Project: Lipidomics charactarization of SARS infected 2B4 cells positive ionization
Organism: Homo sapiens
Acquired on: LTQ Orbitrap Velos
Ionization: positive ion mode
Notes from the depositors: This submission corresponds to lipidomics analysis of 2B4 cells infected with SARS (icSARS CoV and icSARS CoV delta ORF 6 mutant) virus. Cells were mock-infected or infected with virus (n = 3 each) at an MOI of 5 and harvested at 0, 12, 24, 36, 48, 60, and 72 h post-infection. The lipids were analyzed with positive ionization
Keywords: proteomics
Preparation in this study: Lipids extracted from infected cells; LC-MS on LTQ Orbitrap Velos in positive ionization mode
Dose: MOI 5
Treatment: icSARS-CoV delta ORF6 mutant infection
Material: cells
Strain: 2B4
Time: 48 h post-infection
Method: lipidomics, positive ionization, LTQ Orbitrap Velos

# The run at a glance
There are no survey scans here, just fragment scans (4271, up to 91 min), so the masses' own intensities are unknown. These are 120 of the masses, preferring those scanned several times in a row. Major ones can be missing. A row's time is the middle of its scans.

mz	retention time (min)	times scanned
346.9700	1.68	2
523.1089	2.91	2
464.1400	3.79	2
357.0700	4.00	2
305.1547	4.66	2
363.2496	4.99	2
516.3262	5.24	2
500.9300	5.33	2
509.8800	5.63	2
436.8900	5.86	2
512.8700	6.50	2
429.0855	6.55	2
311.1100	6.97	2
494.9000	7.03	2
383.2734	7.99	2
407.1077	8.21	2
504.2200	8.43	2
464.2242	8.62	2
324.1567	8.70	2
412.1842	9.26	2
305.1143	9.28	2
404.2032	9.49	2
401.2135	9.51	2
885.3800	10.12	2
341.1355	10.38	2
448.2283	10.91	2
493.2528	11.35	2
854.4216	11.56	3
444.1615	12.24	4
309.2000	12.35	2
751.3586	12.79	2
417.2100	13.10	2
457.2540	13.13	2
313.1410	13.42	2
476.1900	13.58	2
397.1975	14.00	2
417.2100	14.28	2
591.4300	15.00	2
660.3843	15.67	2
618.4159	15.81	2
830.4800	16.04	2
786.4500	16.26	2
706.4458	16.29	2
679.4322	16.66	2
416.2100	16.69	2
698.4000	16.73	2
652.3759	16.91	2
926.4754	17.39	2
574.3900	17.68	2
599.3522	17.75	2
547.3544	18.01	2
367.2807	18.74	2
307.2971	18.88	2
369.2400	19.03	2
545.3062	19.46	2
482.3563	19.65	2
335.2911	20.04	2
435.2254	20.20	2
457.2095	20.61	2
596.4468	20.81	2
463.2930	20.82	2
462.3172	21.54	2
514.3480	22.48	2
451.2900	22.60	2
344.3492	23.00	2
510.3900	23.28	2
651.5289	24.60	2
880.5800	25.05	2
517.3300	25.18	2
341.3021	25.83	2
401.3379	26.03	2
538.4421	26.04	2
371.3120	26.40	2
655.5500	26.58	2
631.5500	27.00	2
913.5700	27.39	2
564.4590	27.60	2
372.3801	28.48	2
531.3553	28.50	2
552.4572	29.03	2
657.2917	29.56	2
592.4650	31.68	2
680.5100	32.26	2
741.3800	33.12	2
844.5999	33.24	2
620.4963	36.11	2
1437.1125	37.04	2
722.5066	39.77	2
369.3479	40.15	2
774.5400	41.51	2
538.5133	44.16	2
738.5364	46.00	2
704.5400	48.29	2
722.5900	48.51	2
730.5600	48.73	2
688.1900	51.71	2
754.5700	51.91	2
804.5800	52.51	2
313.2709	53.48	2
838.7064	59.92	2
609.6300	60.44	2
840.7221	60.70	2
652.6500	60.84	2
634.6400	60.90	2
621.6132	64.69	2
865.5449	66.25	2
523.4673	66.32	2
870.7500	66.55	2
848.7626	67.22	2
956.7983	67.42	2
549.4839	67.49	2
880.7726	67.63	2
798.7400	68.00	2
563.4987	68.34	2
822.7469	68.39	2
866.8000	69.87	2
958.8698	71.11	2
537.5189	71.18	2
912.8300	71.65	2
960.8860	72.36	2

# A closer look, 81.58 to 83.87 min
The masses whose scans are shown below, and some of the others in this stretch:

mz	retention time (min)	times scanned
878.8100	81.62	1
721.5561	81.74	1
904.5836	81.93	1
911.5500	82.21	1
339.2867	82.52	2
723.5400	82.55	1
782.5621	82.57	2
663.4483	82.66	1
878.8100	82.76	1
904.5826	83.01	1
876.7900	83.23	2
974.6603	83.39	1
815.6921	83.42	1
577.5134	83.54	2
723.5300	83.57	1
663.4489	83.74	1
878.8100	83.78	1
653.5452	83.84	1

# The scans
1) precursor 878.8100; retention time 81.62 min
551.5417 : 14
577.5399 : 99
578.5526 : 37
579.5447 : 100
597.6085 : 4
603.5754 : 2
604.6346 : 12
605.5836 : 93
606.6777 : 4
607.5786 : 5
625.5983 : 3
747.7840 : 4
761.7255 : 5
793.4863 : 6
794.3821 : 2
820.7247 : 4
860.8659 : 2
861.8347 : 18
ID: Tentative composition C55H108NO6+. This scan alone may not settle the call. Estimated probability 0.78.
Fragment ions: m/z 604.6346 C41H82NO+; m/z 605.5836 C40H77O3+

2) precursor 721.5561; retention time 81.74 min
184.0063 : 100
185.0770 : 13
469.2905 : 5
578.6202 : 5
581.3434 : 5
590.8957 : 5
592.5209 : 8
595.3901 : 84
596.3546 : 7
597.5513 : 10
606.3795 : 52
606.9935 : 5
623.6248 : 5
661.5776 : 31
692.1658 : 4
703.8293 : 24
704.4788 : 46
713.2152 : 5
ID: Tentative composition C42H78N2O5P+. This scan alone may not settle the call. Some main peaks are unassigned, so the spectrum may be mixed.

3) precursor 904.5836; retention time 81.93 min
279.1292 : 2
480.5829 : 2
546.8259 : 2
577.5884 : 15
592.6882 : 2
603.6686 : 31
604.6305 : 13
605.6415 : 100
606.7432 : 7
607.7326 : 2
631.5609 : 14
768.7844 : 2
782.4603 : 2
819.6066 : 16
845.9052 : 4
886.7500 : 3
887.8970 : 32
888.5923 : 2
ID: Tentative composition C47H87NO13P+. Estimated probability 0.58.
Fragment ions: m/z 577.5884 C39H77O2+; m/z 631.5609 C41H75O4+

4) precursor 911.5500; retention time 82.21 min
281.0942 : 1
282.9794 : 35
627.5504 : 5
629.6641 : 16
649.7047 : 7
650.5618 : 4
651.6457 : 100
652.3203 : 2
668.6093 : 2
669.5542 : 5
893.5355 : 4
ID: Tentative composition C47H85NaO13P+. This scan alone may not settle the call.

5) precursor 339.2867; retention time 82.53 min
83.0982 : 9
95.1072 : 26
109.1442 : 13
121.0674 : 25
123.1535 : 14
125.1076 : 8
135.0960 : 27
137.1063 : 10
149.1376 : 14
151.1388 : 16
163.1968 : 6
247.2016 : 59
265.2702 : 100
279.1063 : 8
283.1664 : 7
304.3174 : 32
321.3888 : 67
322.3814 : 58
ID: Ion formula C21H39O3+; adduct and structure open. This scan alone may not settle the call. Some main peaks are unassigned, so the spectrum may be mixed.

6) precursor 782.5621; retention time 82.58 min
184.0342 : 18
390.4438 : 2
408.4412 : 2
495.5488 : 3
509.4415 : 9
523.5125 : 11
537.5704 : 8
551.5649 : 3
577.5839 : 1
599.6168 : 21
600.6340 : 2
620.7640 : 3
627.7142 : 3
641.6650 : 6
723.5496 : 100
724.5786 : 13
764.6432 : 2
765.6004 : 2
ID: Likely the lipid PC 36:4 (C44H80NO8P, [M+H]+). Estimated probability 0.72.
Fragment ions: m/z 184.0342 C8H8O5+•; m/z 723.5496 C42H78NO6P+•

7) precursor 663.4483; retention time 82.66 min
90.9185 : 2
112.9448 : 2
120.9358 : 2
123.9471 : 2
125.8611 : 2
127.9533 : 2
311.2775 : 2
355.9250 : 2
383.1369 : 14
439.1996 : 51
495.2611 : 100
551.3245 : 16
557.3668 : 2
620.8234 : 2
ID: Likely Tris(2,4-di-tert-butylphenyl)phosphate, CC(C)(C)c1ccc(OP(=O)(Oc2ccc(C(C)(C)C)cc2C(C)(C)C)Oc2ccc(C(C)(C)C)cc2C(C)(C)C)c(C(C)(C)C)c1 or a close isomer (C42H63O4P, [M+H]+). Estimated probability 0.82. Class: Organic phosphoric acids and derivatives.
Fragment ions: m/z 383.1369 C22H24O4P+; m/z 439.1996 C26H32O4P+; m/z 495.2611 C30H40O4P+; m/z 551.3245 C34H48O4P+
Structure candidates for C42H63O4P [M+H]+, most likely first: 43% Tris(2,4-di-tert-butylphenyl)phosphate, CC(C)(C)c1ccc(OP(=O)(Oc2ccc(C(C)(C)C)cc2C(C)(C)C)Oc2ccc(C(C)(C)C)cc2C(C)(C)C)c(C(C)(C)C)c1; 3% tris(3,5-ditert-butylphenyl) phosphate, CC(C)(C)c1cc(OP(=O)(Oc2cc(C(C)(C)C)cc(C(C)(C)C)c2)Oc2cc(C(C)(C)C)cc(C(C)(C)C)c2)cc(C(C)(C)C)c1; 54% none of these

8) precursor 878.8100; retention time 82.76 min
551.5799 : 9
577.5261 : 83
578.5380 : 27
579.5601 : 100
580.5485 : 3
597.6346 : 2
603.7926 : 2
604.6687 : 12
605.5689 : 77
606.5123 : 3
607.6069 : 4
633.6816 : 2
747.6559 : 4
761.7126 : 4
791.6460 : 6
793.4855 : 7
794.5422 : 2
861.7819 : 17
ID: Ion formula C55H108NO6+; adduct and structure open. This scan alone may not settle the call.

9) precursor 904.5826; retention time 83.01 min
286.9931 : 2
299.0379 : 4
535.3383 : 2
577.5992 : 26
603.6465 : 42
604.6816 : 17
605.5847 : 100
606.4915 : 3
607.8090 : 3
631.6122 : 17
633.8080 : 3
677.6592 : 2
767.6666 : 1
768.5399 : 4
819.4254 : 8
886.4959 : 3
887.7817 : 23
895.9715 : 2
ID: Tentative composition C47H87NO13P+. Estimated probability 0.54.
Fragment ions: m/z 605.5847 C43H75N+•

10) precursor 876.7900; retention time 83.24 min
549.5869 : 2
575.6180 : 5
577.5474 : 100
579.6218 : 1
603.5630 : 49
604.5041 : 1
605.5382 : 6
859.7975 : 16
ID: Tentative composition C55H106NO6+. This scan alone may not settle the call.

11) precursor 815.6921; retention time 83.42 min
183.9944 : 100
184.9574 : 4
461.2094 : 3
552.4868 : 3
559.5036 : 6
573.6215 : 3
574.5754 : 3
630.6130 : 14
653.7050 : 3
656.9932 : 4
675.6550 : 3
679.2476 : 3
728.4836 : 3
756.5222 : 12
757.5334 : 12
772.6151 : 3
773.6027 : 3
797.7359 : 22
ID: Tentative composition C47H96N2O6P+.

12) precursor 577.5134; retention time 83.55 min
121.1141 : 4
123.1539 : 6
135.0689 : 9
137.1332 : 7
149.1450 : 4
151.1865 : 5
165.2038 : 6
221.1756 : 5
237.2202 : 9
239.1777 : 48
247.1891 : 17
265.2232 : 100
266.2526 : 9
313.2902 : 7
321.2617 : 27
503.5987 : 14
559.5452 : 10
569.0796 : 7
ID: Tentative composition C37H69O4+. This scan alone may not settle the call.

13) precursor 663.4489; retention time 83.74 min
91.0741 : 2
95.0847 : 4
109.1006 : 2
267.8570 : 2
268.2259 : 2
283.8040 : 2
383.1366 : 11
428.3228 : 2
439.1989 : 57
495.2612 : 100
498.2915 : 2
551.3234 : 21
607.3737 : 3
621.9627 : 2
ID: Likely Tris(2,4-di-tert-butylphenyl)phosphate, CC(C)(C)c1ccc(OP(=O)(Oc2ccc(C(C)(C)C)cc2C(C)(C)C)Oc2ccc(C(C)(C)C)cc2C(C)(C)C)c(C(C)(C)C)c1 or a close isomer (C42H63O4P, [M+H]+). Estimated probability 0.82.
Fragment ions: m/z 383.1366 C22H24O4P+; m/z 439.1989 C26H32O4P+; m/z 495.2612 C30H40O4P+; m/z 551.3234 C34H48O4P+
Structure candidates for C42H63O4P [M+H]+, most likely first: 43% Tris(2,4-di-tert-butylphenyl)phosphate, CC(C)(C)c1ccc(OP(=O)(Oc2ccc(C(C)(C)C)cc2C(C)(C)C)Oc2ccc(C(C)(C)C)cc2C(C)(C)C)c(C(C)(C)C)c1; 3% tris(3,5-ditert-butylphenyl) phosphate, CC(C)(C)c1cc(OP(=O)(Oc2cc(C(C)(C)C)cc(C(C)(C)C)c2)Oc2cc(C(C)(C)C)cc(C(C)(C)C)c2)cc(C(C)(C)C)c1; 54% none of these

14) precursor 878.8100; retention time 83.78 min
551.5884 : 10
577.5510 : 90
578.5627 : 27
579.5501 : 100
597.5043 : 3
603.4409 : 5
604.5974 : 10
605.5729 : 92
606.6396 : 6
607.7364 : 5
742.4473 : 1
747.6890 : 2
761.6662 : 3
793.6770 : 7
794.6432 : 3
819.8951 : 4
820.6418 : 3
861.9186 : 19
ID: Tentative composition C55H108NO6+.

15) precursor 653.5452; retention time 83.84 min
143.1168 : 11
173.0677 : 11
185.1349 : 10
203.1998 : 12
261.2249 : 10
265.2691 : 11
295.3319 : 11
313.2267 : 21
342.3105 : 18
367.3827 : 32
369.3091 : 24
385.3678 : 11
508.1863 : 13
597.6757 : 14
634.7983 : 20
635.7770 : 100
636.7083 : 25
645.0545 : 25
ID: Tentative composition C43H73O4+. Some main peaks are unassigned, so the spectrum may be mixed.

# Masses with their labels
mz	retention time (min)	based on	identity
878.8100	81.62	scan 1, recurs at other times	tentatively C55H108NO6+ (perhaps background, or a peak's tail)
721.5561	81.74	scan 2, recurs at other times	tentatively C42H78N2O5P+ (the spectrum may be mixed) (perhaps background, or a peak's tail)
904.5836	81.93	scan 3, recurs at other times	tentatively C47H87NO13P+ (perhaps background, or a peak's tail)
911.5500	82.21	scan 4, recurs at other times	tentatively C47H85NaO13P+ (perhaps background, or a peak's tail)
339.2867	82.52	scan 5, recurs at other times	probably C21H39O3+ (the spectrum may be mixed) (perhaps background, or a peak's tail)
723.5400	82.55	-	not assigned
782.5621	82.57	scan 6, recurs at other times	likely PC 36:4, C44H80NO8P [M+H]+ (perhaps background, or a peak's tail)
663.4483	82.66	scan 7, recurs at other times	likely Tris(2,4-di-tert-butylphenyl)phosphate or an isomer, C42H63O4P [M+H]+, usually a lab contaminant (perhaps background, or a peak's tail)
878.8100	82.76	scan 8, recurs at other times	probably C55H108NO6+ (perhaps background, or a peak's tail)
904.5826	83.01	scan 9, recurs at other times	tentatively C47H87NO13P+ (perhaps background, or a peak's tail)
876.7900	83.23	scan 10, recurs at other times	tentatively C55H106NO6+ (perhaps background, or a peak's tail)
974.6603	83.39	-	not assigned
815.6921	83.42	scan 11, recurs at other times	tentatively C47H96N2O6P+ (perhaps background, or a peak's tail)
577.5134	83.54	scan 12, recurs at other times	tentatively C37H69O4+ (perhaps background, or a peak's tail)
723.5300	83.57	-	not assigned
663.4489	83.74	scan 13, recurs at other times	likely Tris(2,4-di-tert-butylphenyl)phosphate or an isomer, C42H63O4P [M+H]+, usually a lab contaminant (perhaps background, or a peak's tail)
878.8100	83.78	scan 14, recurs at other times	tentatively C55H108NO6+ (perhaps background, or a peak's tail)
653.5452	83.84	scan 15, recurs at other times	tentatively C43H73O4+ (the spectrum may be mixed) (perhaps background, or a peak's tail)